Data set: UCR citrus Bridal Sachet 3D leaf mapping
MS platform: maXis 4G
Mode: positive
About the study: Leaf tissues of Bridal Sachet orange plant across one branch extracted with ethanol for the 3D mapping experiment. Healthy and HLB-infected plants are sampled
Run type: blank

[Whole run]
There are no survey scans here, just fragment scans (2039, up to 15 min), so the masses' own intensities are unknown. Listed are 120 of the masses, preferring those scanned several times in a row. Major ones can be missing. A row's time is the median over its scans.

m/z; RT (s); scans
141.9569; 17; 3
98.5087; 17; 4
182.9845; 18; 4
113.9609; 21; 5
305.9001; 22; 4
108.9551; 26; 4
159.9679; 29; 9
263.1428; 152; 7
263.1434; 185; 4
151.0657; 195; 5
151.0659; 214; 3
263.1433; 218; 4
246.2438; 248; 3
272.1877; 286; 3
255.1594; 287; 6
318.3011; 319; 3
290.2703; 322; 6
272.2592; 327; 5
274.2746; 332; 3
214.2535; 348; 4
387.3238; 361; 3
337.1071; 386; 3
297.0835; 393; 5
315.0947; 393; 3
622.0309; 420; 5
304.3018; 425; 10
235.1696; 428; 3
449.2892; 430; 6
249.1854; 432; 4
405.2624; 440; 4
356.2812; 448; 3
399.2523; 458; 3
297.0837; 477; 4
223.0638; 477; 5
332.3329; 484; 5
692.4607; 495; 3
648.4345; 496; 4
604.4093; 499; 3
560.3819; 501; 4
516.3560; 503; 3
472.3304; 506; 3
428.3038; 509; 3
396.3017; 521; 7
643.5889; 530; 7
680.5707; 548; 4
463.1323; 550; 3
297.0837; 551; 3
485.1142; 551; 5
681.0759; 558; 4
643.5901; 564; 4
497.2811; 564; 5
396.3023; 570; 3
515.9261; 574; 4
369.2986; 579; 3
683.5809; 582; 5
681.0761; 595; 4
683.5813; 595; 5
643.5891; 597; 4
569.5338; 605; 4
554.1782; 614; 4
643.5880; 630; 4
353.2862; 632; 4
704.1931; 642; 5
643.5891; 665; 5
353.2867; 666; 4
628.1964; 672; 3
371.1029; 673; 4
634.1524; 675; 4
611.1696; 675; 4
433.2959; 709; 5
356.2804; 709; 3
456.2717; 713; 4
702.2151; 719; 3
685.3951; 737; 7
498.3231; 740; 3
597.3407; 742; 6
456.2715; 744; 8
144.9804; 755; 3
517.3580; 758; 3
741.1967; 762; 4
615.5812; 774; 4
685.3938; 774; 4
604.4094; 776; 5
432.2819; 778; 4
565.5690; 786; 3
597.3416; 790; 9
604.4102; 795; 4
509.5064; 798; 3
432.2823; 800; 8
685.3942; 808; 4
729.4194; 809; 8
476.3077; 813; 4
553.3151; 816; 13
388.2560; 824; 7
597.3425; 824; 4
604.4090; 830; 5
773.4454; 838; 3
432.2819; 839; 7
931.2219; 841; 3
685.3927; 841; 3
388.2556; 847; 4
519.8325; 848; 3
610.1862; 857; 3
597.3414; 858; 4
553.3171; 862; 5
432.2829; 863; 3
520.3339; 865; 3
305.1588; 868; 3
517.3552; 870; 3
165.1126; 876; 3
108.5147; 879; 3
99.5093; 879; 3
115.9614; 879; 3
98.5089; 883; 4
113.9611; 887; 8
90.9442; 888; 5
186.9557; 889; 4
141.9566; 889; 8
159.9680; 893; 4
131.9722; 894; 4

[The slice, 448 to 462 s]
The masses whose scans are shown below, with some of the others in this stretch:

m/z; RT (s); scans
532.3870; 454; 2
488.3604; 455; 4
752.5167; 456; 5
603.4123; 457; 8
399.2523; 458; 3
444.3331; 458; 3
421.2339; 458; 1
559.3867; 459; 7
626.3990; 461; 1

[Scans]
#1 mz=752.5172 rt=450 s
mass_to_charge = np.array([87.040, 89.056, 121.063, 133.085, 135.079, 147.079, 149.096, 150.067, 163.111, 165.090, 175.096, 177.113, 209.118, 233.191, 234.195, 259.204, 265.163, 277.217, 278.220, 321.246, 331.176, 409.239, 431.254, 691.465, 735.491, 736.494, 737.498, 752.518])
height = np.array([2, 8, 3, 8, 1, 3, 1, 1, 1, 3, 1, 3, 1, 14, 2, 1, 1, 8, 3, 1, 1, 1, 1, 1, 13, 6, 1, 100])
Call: Tentatively CC(C)(C)CC(C)(C)c1ccc(OCCOCCOCCOCCOCCOCCOCCOCCOCCOCCOCCOCCO)cc1 or a related isomer (C38H70O13, [M+NH4]+).
Peak formulas, by exact mass: 135.079: C9H11O+; 147.079: C10H11O+; 149.096: C10H13O+; 163.111: C11H15O+; 165.090: C10H13O2+; 175.096: C8H15O4+; 259.204: C18H27O+; 265.163: C12H25O6+; 277.217: C18H29O2+; 331.176: C16H27O7+; 691.465: C36H67O12+ loss of C2H7NO; 735.491: C38H71O13+ loss of NH3; 752.518: precursor
Ranked candidates for C38H70O13 [M+NH4]+: CC(C)(C)CC(C)(C)c1ccc(OCCOCCOCCOCCOCCOCCOCCOCCOCCOCCOCCOCCO)cc1 (0.29); CCCCCCCCc1ccc(OCCOCCOCCOCCOCCOCCOCCOCCOCCOCCOCCOCCO)cc1 (0.12); none of these (0.59)

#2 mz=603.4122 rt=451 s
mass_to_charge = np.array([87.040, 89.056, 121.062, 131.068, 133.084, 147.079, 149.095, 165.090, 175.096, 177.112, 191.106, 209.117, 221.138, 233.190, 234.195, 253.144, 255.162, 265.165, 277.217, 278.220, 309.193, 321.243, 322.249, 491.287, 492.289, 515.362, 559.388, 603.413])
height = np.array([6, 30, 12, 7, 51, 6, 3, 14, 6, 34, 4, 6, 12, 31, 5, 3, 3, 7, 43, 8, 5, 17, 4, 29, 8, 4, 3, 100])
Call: Ion C32H59O10+, likely [M+H]+ of C32H58O10; structure open. This scan alone may not settle the call.
Peak formulas, by exact mass: 147.079: C10H11O+; 149.095: C10H13O+; 165.090: C10H13O2+; 175.096: C8H15O4+; 191.106: C12H15O2+; 209.117: C12H17O3+; 221.138: C10H21O5+; 253.144: C14H21O4+; 265.165: C12H25O6+; 277.217: C18H29O2+; 309.193: C14H29O7+; 321.243: C20H33O3+; 491.287: C24H43O10+; 603.413: precursor
Ranked candidates for C32H58O10 [M+H]+: Igepal CA, CC(C)(C)CC(C)(C)c1ccc(OCCOCCOCCOCCOCCOCCOCCOCCOCCO)cc1 (0.21); none of these (0.79)

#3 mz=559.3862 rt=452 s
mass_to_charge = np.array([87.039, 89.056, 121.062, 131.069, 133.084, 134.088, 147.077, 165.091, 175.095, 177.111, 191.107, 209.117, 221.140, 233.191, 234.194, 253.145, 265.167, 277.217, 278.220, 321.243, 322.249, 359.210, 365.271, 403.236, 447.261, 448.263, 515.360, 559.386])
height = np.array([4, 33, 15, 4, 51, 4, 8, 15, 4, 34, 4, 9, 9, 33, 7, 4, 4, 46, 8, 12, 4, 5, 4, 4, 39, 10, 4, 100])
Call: Ion C30H55O9+, likely [M+H]+ of C30H54O9; structure open.
Peak formulas, by exact mass: 131.069: C6H11O3+; 165.091: C10H13O2+; 175.095: C8H15O4+; 191.107: C12H15O2+; 209.117: C12H17O3+; 253.145: C14H21O4+; 277.217: C18H29O2+; 321.243: C20H33O3+; 447.261: C22H39O9+; 515.360: C28H51O8+ loss of C2H4O; 559.386: precursor
Ranked candidates for C30H54O9 [M+H]+: Anapoe-X-114, CC(C)(C)CC(C)(C)c1ccc(OCCOCCOCCOCCOCCOCCOCCOCCO)cc1 (0.46); none of these (0.54)

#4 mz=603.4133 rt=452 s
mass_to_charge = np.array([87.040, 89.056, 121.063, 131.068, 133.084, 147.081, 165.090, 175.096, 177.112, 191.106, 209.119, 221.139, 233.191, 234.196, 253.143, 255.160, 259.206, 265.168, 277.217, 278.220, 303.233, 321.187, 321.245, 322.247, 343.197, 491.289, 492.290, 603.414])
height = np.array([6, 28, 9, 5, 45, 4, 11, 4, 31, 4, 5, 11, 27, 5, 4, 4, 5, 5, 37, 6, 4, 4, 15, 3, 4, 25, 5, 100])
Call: Ion C32H59O10+, likely [M+H]+ of C32H58O10; structure open. This scan alone may not settle the call.
Peak formulas, by exact mass: 131.068: C6H11O3+; 147.081: C10H11O+; 165.090: C10H13O2+; 175.096: C8H15O4+; 191.106: C12H15O2+; 221.139: C10H21O5+; 253.143: C14H21O4+; 255.160: C14H23O4+; 259.206: C18H27O+; 277.217: C18H29O2+; 303.233: C20H31O2+; 321.187: C15H29O7+; 343.197: C14H31O9+; 603.414: precursor
Ranked candidates for C32H58O10 [M+H]+: Igepal CA, CC(C)(C)CC(C)(C)c1ccc(OCCOCCOCCOCCOCCOCCOCCOCCOCCO)cc1 (0.21); none of these (0.79)

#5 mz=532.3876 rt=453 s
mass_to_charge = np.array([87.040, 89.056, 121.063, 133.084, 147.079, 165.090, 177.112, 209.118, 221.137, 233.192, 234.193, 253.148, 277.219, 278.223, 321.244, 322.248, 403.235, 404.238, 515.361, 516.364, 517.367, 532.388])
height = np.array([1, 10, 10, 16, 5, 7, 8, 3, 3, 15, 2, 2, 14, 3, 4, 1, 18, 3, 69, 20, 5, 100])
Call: Ion formula C28H54NO8+; adduct and structure open. This scan alone may not settle the call.

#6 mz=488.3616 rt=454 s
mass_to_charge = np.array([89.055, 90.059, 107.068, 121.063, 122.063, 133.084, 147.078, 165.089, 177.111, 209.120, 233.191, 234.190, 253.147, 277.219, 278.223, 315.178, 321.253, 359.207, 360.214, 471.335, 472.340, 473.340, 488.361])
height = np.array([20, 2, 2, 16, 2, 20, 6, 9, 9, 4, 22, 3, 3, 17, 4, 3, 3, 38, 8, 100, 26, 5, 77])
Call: Ion formula C26H50NO7+; adduct and structure open.

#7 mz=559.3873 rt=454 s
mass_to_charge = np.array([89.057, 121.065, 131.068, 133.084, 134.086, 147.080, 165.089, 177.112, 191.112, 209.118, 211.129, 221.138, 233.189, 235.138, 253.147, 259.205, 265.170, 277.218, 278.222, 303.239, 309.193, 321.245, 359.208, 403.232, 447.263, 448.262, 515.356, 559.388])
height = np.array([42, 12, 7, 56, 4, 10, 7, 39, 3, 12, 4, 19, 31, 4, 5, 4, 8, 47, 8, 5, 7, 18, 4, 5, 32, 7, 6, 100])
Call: Tentatively Anapoe-X-114, CC(C)(C)CC(C)(C)c1ccc(OCCOCCOCCOCCOCCOCCOCCOCCO)cc1 or a related isomer (C30H54O9, [M+H]+).
Peak formulas, by exact mass: 147.080: C10H11O+; 165.089: C10H13O2+; 209.118: C12H17O3+; 221.138: C10H21O5+; 259.205: C18H27O+; 359.208: C18H31O7+; 403.232: C20H35O8+; 515.356: C28H51O8+ loss of C2H4O; 559.388: precursor
Ranked candidates for C30H54O9 [M+H]+: Anapoe-X-114, CC(C)(C)CC(C)(C)c1ccc(OCCOCCOCCOCCOCCOCCOCCOCCO)cc1 (0.41); none of these (0.59)

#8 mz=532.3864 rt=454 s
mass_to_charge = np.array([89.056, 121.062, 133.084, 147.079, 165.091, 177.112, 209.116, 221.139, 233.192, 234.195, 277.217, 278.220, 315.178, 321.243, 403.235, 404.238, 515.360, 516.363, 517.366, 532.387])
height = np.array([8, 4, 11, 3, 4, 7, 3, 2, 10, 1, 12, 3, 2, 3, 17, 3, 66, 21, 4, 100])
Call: [M+NH4]+ of C28H50O8, probably CC(C)(C)CC(C)(C)c1ccc(OCCOCCOCCOCCOCCOCCOCCO)cc1.
Peak formulas, by exact mass: 165.091: C10H13O2+; 209.116: C12H17O3+; 277.217: C18H29O2+ (piece *CCOCCOc1ccc(C(C)(C)CC(C)(C)C)cc1); 403.235: C20H35O8+ (piece *c1ccc(OCCOCCOCCOCCOCCOCCOCCO)cc1); 515.360: C28H51O8+ loss of NH3; 532.387: precursor
Ranked candidates for C28H50O8 [M+NH4]+: CC(C)(C)CC(C)(C)c1ccc(OCCOCCOCCOCCOCCOCCOCCO)cc1 (0.76); CCCCCC(C)(C)c1ccc(OCCOCCOCCOCCOCCOCCOCCO)cc1 (0.04); none of these (0.20)

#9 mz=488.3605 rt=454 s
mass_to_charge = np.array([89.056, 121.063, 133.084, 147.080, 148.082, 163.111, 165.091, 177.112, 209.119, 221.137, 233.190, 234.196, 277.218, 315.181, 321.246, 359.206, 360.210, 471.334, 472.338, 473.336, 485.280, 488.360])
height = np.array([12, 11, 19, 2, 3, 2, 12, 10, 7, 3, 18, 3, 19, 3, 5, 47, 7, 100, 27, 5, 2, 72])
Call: [M+NH4]+ of C26H46O7, probably CC(C)(C)CC(C)(C)c1ccc(OCCOCCOCCOCCOCCOCCO)cc1.
Peak formulas, by exact mass: 165.091: C10H13O2+; 359.206: C18H31O7+ (piece *c1ccc(OCCOCCOCCOCCOCCOCCO)cc1); 471.334: C26H47O7+ loss of NH3; 488.360: precursor
Ranked candidates for C26H46O7 [M+NH4]+: CC(C)(C)CC(C)(C)c1ccc(OCCOCCOCCOCCOCCOCCO)cc1 (0.76); none of these (0.24)

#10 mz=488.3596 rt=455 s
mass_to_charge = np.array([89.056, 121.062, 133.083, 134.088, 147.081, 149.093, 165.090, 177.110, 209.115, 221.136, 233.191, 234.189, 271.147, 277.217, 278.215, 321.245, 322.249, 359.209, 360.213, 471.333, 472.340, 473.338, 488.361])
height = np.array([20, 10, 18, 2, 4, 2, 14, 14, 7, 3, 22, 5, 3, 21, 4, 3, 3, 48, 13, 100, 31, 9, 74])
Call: [M+NH4]+ of C26H46O7, probably CC(C)(C)CC(C)(C)c1ccc(OCCOCCOCCOCCOCCOCCO)cc1.
Peak formulas, by exact mass: 165.090: C10H13O2+; 209.115: C12H17O3+; 471.333: C26H47O7+ loss of NH3; 488.361: precursor
Ranked candidates for C26H46O7 [M+NH4]+: CC(C)(C)CC(C)(C)c1ccc(OCCOCCOCCOCCOCCOCCO)cc1 (0.76); none of these (0.24)

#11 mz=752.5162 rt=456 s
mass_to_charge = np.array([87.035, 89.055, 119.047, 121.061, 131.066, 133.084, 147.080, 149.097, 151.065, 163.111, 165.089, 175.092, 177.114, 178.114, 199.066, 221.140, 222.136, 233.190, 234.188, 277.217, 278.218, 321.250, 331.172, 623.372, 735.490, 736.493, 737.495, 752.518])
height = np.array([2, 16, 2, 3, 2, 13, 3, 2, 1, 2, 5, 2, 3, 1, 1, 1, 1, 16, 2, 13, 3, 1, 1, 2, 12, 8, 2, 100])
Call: Ion formula C38H74NO13+; adduct and structure open.
Peak formulas, by exact mass: 119.047: C8H7O+; 147.080: C10H11O+; 149.097: C10H13O+; 163.111: C11H15O+; 165.089: C10H13O2+; 277.217: C18H29O2+; 331.172: C16H27O7+; 735.490: C38H71O13+ loss of NH3; 752.518: precursor

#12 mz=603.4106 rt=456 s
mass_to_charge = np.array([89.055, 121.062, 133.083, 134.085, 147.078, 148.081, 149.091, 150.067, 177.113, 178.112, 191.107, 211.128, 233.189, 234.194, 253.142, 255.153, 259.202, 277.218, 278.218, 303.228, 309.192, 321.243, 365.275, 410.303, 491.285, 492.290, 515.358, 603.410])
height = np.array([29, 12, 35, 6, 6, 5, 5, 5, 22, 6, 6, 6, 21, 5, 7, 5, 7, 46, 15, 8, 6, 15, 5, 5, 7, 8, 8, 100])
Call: Ion formula C32H59O10+; adduct and structure open. This scan alone may not settle the call.

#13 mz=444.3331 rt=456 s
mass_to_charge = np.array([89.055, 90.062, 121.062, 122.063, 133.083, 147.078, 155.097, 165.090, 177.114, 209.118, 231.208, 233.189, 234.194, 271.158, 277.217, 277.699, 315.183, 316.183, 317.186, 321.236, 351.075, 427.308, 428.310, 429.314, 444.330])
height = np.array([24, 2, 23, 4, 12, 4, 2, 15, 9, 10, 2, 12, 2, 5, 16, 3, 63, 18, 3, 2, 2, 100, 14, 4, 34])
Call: Ion formula C24H46NO6+; adduct and structure open. This scan alone may not settle the call.

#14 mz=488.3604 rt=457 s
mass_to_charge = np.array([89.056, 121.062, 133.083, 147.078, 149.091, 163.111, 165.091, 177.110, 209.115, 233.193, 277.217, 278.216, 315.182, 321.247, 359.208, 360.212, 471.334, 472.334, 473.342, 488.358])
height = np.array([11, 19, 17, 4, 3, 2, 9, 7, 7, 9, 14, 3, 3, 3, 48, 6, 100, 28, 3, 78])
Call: [M+NH4]+ of C26H46O7, probably CC(C)(C)CC(C)(C)c1ccc(OCCOCCOCCOCCOCCOCCO)cc1. Likely class: Benzene and substituted derivatives.
Peak formulas, by exact mass: 165.091: C10H13O2+; 209.115: C12H17O3+; 359.208: C18H31O7+ (piece *c1ccc(OCCOCCOCCOCCOCCOCCO)cc1); 471.334: C26H47O7+ loss of NH3; 488.358: precursor
Ranked candidates for C26H46O7 [M+NH4]+: CC(C)(C)CC(C)(C)c1ccc(OCCOCCOCCOCCOCCOCCO)cc1 (0.76); none of these (0.24)

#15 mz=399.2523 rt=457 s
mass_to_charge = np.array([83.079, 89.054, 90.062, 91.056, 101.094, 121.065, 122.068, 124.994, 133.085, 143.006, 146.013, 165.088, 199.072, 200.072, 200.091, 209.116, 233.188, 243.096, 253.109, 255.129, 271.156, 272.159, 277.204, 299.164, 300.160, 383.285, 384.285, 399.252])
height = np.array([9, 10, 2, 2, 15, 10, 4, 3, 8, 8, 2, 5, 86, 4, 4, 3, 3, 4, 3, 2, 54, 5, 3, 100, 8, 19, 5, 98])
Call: [M+H]+ of C18H39O7P, probably Tri(butoxyethyl)phosphate, CCCCOCCOP(=O)(OCCOCCCC)OCCOCCCC.

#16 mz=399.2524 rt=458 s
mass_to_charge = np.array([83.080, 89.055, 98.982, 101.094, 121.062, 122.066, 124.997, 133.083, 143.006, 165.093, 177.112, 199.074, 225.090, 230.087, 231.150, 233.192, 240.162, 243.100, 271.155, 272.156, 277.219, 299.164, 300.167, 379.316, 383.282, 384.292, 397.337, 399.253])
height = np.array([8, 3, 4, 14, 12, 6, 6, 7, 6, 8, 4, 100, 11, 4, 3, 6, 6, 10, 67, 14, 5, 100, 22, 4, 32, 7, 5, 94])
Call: [M+H]+ of C18H39O7P, probably Tri(butoxyethyl)phosphate, CCCCOCCOP(=O)(OCCOCCCC)OCCOCCCC.

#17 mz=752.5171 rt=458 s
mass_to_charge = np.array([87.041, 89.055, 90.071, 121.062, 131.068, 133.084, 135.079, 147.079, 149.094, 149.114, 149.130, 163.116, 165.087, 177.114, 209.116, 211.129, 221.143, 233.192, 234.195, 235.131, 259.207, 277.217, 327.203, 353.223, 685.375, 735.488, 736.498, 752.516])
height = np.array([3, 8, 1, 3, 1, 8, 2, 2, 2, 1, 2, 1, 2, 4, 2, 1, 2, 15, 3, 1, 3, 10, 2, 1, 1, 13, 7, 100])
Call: Ion formula C38H74NO13+; adduct and structure open. This scan alone may not settle the call.
Peak formulas, by exact mass: 135.079: C9H11O+; 147.079: C10H11O+; 149.094: C10H13O+; 149.130: C11H17+; 209.116: C12H17O3+; 235.131: C14H19O3+; 259.207: C18H27O+; 277.217: C18H29O2+; 353.223: C27H29+; 735.488: C38H71O13+ loss of NH3; 752.516: precursor

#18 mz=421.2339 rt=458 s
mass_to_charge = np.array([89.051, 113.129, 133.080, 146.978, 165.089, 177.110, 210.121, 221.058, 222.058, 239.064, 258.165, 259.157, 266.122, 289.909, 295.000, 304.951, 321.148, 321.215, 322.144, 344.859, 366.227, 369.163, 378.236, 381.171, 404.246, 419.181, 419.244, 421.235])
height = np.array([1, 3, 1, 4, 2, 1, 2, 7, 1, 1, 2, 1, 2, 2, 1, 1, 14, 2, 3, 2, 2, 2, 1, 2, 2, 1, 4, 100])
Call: Appears at about the same time as scan 15, and the two masses fit one molecule, C18H39O7P, as [M+H]+ there and [M+Na]+ here. So this ion is probably C18H39NaO7P+.

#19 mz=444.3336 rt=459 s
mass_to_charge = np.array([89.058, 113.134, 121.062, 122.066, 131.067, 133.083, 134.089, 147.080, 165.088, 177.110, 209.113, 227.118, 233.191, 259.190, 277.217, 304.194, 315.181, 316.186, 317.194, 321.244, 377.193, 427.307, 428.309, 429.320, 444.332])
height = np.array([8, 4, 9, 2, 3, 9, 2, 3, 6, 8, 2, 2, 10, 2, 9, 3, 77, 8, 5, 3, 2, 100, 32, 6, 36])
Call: [M+NH4]+ of C24H42O6, probably CC(C)(C)CC(C)(C)c1ccc(OCCOCCOCCOCCOCCO)cc1.
Peak formulas, by exact mass: 315.181: C16H27O6+ (piece *c1ccc(OCCOCCOCCOCCOCCO)cc1); 317.194: C16H29O6+; 427.307: C24H43O6+ loss of NH3; 444.332: precursor
Ranked candidates for C24H42O6 [M+NH4]+: CC(C)(C)CC(C)(C)c1ccc(OCCOCCOCCOCCOCCO)cc1 (0.74); CCCCCC(C)(C)c1ccc(OCCOCCOCCOCCOCCO)cc1 (0.05); none of these (0.21)

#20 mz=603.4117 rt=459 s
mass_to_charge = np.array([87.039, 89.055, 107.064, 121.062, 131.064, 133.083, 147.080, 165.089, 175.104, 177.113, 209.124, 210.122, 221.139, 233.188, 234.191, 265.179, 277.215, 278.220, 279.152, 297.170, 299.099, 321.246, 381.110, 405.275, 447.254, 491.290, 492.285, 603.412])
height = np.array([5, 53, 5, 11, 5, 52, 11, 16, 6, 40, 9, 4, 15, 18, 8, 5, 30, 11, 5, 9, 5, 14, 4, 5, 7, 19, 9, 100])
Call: Ion formula C32H59O10+; adduct and structure open. This scan alone may not settle the call.

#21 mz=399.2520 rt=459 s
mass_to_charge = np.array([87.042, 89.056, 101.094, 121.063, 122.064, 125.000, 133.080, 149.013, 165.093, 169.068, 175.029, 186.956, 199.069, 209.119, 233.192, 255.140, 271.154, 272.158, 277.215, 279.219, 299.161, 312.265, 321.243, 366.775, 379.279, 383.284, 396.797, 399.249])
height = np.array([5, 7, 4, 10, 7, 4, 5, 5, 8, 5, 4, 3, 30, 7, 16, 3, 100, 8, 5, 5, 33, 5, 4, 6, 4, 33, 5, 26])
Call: Tentative composition C18H40O7P+. This scan alone may not settle the call. Much of the strong signal is not assigned to this ion.

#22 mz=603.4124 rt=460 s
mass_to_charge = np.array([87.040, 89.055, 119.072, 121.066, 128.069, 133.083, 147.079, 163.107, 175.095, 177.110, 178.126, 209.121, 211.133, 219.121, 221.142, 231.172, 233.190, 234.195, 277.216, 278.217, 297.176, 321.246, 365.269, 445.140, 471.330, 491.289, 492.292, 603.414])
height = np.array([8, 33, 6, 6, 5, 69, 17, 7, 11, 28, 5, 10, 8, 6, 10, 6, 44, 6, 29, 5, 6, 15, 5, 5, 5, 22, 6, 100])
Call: Ion formula C32H59O10+; adduct and structure open. This scan alone may not settle the call.

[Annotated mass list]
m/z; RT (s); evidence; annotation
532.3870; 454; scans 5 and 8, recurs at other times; likely CC(C)(C)CC(C)(C)c1ccc(OCCOCCOCCOCCOCCOCCOCCO)cc1, C28H50O8 [M+NH4]+, usually a lab contaminant (perhaps background, or a peak's tail)
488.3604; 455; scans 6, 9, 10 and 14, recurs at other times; likely CC(C)(C)CC(C)(C)c1ccc(OCCOCCOCCOCCOCCOCCO)cc1, C26H46O7 [M+NH4]+, usually a lab contaminant (perhaps background, or a peak's tail)
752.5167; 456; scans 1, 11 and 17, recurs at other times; tentatively CC(C)(C)CC(C)(C)c1ccc(OCCOCCOCCOCCOCCOCCOCCOCCOCCOCCOCCOCCO)cc1 or an isomer, C38H70O13 [M+NH4]+, usually a lab contaminant (perhaps background, or a peak's tail)
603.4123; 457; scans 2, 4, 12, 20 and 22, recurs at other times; probably C32H58O10 [M+H]+ (perhaps background, or a peak's tail)
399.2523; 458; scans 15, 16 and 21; likely Tri(butoxyethyl)phosphate, C18H39O7P [M+H]+, usually a lab contaminant
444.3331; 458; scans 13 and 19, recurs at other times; likely CC(C)(C)CC(C)(C)c1ccc(OCCOCCOCCOCCOCCO)cc1, C24H42O6 [M+NH4]+, usually a lab contaminant (perhaps background, or a peak's tail)
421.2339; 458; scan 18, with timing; probably [M+Na]+ of the molecule that gives 399.2523 (likely Tri(butoxyethyl)phosphate), usually a lab contaminant
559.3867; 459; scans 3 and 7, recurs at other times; tentatively Anapoe-X-114 or an isomer, C30H54O9 [M+H]+, usually a lab contaminant (perhaps background, or a peak's tail)
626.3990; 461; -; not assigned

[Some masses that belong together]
- At 458 s, 2 masses probably come from one molecule, likely Tri(butoxyethyl)phosphate (C18H39O7P), usually a lab contaminant: 399.2523 [M+H]+ and 421.2339 [M+Na]+.